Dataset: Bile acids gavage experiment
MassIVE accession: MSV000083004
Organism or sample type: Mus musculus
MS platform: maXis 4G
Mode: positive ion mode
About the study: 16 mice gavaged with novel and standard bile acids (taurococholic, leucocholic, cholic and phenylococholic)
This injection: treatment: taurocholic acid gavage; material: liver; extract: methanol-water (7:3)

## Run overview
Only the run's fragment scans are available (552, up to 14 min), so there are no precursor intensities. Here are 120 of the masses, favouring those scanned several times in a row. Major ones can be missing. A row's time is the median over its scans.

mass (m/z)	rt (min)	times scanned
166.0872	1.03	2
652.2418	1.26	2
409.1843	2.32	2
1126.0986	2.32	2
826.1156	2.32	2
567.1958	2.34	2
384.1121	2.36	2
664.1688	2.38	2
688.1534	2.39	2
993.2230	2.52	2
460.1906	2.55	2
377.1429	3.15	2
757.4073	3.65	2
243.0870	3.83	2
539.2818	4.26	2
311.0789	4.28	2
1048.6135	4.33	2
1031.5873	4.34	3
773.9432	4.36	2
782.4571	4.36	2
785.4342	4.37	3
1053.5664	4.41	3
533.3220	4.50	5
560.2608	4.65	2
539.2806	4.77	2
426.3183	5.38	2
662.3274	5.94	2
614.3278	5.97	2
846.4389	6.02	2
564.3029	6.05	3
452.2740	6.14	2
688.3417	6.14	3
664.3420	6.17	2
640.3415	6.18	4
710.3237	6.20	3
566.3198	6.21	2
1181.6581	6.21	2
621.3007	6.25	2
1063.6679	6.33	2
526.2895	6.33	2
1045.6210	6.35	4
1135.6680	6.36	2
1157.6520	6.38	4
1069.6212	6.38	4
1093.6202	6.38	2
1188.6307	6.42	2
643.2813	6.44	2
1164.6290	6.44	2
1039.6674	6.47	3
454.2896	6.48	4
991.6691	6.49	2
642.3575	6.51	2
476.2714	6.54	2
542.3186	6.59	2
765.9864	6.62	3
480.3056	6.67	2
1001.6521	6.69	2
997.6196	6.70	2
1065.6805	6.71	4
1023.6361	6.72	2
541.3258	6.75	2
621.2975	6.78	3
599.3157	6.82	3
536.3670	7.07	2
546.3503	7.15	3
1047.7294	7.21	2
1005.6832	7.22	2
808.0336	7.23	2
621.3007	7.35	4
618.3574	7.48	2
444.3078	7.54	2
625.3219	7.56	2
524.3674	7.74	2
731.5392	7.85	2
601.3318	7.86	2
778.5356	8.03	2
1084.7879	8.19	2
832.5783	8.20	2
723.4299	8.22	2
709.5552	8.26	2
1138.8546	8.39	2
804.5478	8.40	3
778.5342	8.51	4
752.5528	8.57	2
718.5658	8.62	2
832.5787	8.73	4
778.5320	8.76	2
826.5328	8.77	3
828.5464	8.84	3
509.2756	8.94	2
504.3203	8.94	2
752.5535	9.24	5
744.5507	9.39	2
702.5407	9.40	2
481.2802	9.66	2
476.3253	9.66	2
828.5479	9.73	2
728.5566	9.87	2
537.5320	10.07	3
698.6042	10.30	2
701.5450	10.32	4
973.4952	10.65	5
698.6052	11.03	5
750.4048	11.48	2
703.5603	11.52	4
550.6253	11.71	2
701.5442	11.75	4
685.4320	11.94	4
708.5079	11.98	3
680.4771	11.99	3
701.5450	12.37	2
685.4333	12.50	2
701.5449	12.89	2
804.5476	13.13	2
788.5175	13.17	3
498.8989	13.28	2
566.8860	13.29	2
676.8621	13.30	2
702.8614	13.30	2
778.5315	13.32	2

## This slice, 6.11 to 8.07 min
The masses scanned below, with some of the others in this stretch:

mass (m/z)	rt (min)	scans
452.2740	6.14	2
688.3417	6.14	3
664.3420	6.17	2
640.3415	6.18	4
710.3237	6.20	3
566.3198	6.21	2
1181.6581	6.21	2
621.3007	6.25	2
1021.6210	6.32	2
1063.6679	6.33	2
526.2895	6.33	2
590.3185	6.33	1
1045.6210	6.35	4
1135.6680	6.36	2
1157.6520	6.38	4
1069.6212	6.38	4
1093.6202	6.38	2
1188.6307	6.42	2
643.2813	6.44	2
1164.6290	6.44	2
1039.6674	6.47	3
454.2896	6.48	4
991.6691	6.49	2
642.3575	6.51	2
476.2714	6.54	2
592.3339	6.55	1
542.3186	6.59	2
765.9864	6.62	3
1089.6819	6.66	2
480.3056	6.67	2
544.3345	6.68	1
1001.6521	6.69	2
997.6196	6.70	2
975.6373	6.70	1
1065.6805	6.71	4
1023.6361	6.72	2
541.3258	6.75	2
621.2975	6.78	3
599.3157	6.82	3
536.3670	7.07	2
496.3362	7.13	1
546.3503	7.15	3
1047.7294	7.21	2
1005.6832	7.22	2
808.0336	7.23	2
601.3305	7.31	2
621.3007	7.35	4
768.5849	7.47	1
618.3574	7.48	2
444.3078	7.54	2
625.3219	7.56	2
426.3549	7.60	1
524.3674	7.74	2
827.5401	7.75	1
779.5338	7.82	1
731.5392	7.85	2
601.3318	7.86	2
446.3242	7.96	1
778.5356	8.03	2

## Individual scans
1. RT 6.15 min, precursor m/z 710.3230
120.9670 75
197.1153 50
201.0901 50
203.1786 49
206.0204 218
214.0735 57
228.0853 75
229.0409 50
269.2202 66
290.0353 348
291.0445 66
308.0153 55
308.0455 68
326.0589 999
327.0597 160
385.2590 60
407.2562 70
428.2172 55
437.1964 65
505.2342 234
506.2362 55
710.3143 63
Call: Tentatively CCC=CCC=CCC=CCC=CCC=CCC=CCCC(=O)OC(CO)COP(=O)(O)OCCNCC1(O)OCC(O)C(O)C1O or a related isomer (C33H54NO12P, [M+Na]+). This ion alone may not settle the call. Confidence 0.50.
Peak formulas, by exact mass:
197.1153 C9H18NaO3+
206.0204 C4H10NNaO5P+
228.0853 C8H15NNaO5+
308.0153 C7H12NNaO9P+
385.2590 C21H37O6+
428.2172 C19H36NNaO6P+

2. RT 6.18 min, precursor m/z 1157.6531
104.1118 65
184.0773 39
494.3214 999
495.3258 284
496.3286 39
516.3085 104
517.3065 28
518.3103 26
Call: A weak lead: LPC 22:6, C30H50NO7P, [2M+Na]+. This ion alone may not settle the call. Confidence 0.62.

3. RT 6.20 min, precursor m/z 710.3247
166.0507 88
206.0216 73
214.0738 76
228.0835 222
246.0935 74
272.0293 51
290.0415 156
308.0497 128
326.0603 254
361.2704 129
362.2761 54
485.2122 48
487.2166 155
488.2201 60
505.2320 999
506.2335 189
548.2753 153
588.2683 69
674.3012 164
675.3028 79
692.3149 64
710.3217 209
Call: C33H54NNaO12P+; most likely C33H54NO12P as [M+Na]+. No structure assigned. This ion alone may not settle the call. Confidence 0.75.
Peak formulas, by exact mass:
166.0507 C8H8NO3+
272.0293 C8H12NNaO6P+
290.0415 C8H14NNaO7P+
485.2122 C18H39NaO11P+
548.2753 C27H44NNaO7P+ (C6H10O5 lost)
710.3217 precursor

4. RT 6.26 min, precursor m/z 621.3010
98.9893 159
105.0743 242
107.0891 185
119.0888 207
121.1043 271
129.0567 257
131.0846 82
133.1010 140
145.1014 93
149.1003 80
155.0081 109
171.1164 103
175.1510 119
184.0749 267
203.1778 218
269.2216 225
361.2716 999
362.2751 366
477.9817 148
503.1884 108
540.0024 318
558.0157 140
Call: Tentative composition C29H50O12P+. A better scan would help confirm this. Much of the strong signal is not assigned to this ion.

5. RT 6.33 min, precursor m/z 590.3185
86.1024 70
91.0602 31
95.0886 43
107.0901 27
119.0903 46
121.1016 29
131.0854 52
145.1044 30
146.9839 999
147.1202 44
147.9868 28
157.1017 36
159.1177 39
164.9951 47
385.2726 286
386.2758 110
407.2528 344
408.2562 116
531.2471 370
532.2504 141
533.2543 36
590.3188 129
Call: Comes out with scan 2, and together they fit one molecule, C30H50NO7P, as [2M+Na]+ there and [M+Na]+ here. A weak lead: LPC 22:6, C30H50NO7P, [M+Na]+. Confidence 0.65.
Peak formulas, by exact mass:
131.0854 C10H11+
146.9839 C4H4O4P+
531.2471 C27H41NaO7P+ (C3H9N lost)
590.3188 precursor

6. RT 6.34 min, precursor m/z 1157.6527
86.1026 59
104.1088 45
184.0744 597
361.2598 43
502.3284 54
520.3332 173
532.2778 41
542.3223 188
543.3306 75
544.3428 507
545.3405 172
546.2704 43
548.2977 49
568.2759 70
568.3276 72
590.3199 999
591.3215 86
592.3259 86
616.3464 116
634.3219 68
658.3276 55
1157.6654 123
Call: Tentative composition C60H100N2NaO14P2+. This ion alone may not settle the call. Much of the strong signal is not assigned to this ion.

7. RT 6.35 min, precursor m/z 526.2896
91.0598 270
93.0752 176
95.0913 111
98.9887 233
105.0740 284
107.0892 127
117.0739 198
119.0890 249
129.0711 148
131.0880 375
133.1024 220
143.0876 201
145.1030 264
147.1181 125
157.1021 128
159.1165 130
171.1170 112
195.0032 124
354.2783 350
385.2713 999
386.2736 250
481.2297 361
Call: Ion formula C27H45NO7P+; adduct and structure open. A better scan would help confirm this. Much of the strong signal is not assigned to this ion.

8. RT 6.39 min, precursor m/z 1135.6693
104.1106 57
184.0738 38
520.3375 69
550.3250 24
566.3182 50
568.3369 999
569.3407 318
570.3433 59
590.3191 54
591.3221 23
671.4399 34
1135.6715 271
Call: This mass peaks at the same time as that of scan 2, and together they fit one molecule, C30H50NO7P, as [2M+Na]+ there and [2M+H]+ here. That would make the ion C60H101N2O14P2+.

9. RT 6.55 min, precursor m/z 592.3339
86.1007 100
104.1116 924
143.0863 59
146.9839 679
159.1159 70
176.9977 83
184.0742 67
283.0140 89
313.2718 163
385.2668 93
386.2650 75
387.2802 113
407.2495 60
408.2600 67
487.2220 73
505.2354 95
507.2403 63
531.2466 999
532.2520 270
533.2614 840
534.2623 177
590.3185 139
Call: Tentative composition C30H52NNaO7P+.

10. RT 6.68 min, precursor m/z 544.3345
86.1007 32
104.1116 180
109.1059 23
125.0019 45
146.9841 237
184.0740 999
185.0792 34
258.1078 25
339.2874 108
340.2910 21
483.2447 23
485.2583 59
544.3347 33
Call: Ion formula C26H52NNaO7P+; adduct and structure open. Confidence 0.95. Class: Glycerophospholipids.
Peak formulas, by exact mass:
146.9841 C4H4O4P+
339.2874 C19H40NaO3+
544.3347 precursor

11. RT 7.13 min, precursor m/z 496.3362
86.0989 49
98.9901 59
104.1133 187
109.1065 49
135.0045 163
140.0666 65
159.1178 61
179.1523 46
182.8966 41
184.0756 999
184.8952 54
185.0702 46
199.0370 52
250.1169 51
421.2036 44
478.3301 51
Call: Ion formula C24H51NO7P+; adduct and structure open. Confidence 0.99. Class: Glycerophospholipids.
Peak formulas, by exact mass:
159.1178 C12H15+
184.0756 C12H10NO+
199.0370 C5H12O6P+
478.3301 C24H49NO6P+ (H2O lost)

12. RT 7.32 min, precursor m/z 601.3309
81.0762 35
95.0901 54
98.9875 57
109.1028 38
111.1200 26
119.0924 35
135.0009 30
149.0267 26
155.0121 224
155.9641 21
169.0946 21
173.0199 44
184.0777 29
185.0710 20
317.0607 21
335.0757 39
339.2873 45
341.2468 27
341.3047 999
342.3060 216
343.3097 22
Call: Likely the lipid LPI 18:0 (C27H53O12P, [M+H]+). A better scan would help confirm this. Confidence 0.71.
Peak formulas, by exact mass:
341.3047 C21H41O3+

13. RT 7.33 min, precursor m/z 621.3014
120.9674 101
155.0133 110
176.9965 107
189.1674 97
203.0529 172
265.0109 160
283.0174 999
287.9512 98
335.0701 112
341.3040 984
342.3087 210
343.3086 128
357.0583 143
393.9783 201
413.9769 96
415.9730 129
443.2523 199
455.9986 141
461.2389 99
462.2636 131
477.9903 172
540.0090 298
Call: Tentative composition C29H50O12P+. The call may need more than this one scan.

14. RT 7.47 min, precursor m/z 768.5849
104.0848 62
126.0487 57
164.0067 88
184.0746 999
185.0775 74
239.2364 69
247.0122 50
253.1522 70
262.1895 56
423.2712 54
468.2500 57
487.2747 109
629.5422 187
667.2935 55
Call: Level 3: PC O-36:4 | C44H82NO7P | [M+H]+. Sum composition; the individual chains are not resolved.
Peak formulas, by exact mass:
184.0746 C5H15NO4P+
239.2364 C16H31O+

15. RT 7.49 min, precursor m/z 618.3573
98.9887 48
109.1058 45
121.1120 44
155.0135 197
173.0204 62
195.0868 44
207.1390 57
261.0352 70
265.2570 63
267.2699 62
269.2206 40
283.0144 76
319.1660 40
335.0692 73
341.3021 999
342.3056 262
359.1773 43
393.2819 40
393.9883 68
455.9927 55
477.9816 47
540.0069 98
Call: Tentative composition C27H57NO12P+.

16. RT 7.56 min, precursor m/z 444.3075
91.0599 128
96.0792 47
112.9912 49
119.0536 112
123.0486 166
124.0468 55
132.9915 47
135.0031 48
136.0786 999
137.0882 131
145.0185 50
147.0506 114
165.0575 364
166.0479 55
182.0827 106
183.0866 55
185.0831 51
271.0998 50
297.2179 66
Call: C27H42NO4+; most likely C27H41NO4 as [M+H]+. No structure assigned. Much of the strong signal is not assigned to this ion.

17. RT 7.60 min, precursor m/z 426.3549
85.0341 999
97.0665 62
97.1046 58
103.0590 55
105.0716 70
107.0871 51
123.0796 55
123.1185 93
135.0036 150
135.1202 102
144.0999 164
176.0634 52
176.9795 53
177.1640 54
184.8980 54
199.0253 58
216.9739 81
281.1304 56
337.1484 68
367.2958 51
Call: Tentative composition C25H48NO4+. Much of the strong signal is not assigned to this ion.

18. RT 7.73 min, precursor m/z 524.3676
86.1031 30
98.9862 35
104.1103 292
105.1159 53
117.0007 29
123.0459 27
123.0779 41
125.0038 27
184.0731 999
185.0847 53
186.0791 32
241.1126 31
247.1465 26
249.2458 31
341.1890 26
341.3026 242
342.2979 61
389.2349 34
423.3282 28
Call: Ion formula C26H55NO7P+; adduct and structure open. Confidence 0.98. Class: Glycerophospholipids. A better scan would help confirm this.
Peak formulas, by exact mass:
184.0731 C5H15NO4P+

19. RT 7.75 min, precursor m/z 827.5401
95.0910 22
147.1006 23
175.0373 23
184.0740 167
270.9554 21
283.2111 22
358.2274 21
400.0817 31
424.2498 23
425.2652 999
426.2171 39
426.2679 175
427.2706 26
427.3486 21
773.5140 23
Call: Ion formula C50H76NaO8+; adduct and structure open. Confidence 0.92.
Peak formulas, by exact mass:
425.2652 C25H38NaO4+

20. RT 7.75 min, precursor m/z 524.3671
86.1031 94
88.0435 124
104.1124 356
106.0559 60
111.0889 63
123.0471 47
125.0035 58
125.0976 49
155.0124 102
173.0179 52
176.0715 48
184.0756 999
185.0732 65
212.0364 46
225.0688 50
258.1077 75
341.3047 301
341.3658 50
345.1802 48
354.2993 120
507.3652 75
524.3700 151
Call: Ion formula C26H55NO7P+; adduct and structure open. Confidence 1.00. Class: Glycerophospholipids.
Peak formulas, by exact mass:
176.0715 C10H10NO2+
184.0756 C12H10NO+
225.0688 C11H14O3P+
341.3047 C21H41O3+ (C5H14NO4P lost)
524.3700 precursor

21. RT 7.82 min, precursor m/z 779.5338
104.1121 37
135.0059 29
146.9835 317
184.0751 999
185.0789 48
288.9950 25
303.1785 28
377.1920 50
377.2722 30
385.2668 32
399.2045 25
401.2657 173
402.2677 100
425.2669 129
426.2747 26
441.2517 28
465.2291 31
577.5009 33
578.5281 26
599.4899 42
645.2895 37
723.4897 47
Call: Ion formula C44H77NO8P+; adduct and structure open. The selected precursor is its M+1 isotope peak.

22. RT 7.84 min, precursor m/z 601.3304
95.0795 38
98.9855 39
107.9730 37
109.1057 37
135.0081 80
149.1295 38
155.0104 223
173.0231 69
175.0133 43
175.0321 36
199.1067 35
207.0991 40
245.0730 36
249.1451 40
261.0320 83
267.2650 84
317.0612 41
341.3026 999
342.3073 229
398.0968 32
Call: Ion formula C27H54O12P+; adduct and structure open. A better scan would help confirm this.

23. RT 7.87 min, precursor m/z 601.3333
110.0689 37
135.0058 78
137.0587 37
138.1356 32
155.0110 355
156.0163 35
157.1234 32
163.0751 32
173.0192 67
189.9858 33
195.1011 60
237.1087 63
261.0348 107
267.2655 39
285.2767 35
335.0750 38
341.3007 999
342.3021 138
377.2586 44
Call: Ion formula C27H54O12P+; adduct and structure open. A better scan would help confirm this.

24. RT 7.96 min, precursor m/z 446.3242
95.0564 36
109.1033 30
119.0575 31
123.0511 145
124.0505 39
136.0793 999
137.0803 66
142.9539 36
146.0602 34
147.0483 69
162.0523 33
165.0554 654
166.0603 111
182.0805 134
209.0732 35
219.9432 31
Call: Ion formula C27H44NO4+; adduct and structure open. A better scan would help confirm this. Much of the strong signal is not assigned to this ion.

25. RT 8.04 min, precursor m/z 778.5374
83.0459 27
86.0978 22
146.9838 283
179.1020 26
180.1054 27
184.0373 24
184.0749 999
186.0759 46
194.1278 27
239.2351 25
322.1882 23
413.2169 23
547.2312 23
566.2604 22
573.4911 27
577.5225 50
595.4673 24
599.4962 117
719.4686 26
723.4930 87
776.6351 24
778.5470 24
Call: Tentative composition C44H77NO8P+. A better scan would help confirm this.

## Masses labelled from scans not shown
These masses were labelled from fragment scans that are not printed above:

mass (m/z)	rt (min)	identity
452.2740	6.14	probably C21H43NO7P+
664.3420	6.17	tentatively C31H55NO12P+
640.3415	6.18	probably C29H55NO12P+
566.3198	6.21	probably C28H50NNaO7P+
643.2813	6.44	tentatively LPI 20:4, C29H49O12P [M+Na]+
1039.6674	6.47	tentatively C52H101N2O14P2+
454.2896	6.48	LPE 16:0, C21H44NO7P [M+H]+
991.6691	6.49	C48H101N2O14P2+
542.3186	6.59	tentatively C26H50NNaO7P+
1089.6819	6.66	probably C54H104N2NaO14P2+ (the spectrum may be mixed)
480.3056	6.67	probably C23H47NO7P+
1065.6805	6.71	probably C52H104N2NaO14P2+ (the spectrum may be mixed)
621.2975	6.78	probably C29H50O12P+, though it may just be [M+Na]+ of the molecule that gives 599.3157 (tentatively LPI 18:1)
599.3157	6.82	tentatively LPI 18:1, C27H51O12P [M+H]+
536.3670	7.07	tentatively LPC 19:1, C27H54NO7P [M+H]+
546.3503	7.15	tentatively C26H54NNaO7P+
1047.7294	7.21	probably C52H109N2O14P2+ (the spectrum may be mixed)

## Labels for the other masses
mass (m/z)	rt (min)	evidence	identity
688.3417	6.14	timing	probably [M+H]+ of the molecule that gives 710.3237 (C33H54NO12P)
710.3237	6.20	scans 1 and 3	tentatively CCC=CCC=CCC=CCC=CCC=CCC=CCCC(=O)OC(CO)COP(=O)(O)OCCNCC1(O)OCC(O)C(O)C1O or an isomer, C33H54NO12P [M+Na]+
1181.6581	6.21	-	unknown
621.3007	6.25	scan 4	tentatively C29H50O12P+ (the spectrum may be mixed)
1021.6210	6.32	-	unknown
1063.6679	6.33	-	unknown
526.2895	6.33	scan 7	probably C27H45NO7P+ (the spectrum may be mixed)
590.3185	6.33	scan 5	tentatively LPC 22:6, C30H50NO7P [M+Na]+
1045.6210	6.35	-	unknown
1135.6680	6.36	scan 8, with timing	probably [2M+H]+ of the molecule that gives 590.3185 (tentatively LPC 22:6)
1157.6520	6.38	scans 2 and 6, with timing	probably [2M+Na]+ of the molecule that gives 590.3185 (tentatively LPC 22:6)
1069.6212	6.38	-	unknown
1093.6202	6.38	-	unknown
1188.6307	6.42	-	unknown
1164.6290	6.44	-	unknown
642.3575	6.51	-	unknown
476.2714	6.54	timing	probably [M+Na]+ of the molecule that gives 454.2896 (LPE 16:0)
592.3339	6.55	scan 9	tentatively C30H52NNaO7P+
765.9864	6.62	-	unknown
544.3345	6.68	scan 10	C26H52NNaO7P+
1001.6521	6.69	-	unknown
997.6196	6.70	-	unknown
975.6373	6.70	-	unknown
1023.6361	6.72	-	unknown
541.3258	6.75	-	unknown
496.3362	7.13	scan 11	C24H51NO7P+
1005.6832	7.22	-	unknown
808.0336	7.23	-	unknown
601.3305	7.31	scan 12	likely LPI 18:0, C27H53O12P [M+H]+
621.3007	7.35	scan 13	tentatively C29H50O12P+
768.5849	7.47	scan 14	PC O-36:4, C44H82NO7P [M+H]+
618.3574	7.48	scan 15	tentatively C27H57NO12P+
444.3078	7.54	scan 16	probably C27H41NO4 [M+H]+ (the spectrum may be mixed)
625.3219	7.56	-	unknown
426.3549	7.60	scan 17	tentatively C25H48NO4+ (the spectrum may be mixed)
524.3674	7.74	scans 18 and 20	probably C26H55NO7P+
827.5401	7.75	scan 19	C50H76NaO8+
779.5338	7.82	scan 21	perhaps an isotope peak of C44H77NO8P+
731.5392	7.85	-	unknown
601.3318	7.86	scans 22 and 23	probably C27H54O12P+
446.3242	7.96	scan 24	probably C27H44NO4+ (the spectrum may be mixed)
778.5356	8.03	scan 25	tentatively C44H77NO8P+

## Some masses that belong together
- At 6.20 min, 2 masses probably come from one molecule, tentatively CCC=CCC=CCC=CCC=CCC=CCC=CCCC(=O)OC(CO)COP(=O)(O)OCCNCC1(O)OCC(O)C(O)C1O or an isomer (C33H54NO12P): 710.3237 [M+Na]+ and 688.3417 [M+H]+.
- At 6.33 min, 3 masses probably come from one molecule, tentatively LPC 22:6 (C30H50NO7P): 590.3185 [M+Na]+, 1135.6680 [2M+H]+ and 1157.6520 [2M+Na]+.
- At 6.48 min, 2 masses probably come from one molecule, LPE 16:0 (C21H44NO7P): 454.2896 [M+H]+ and 476.2714 [M+Na]+.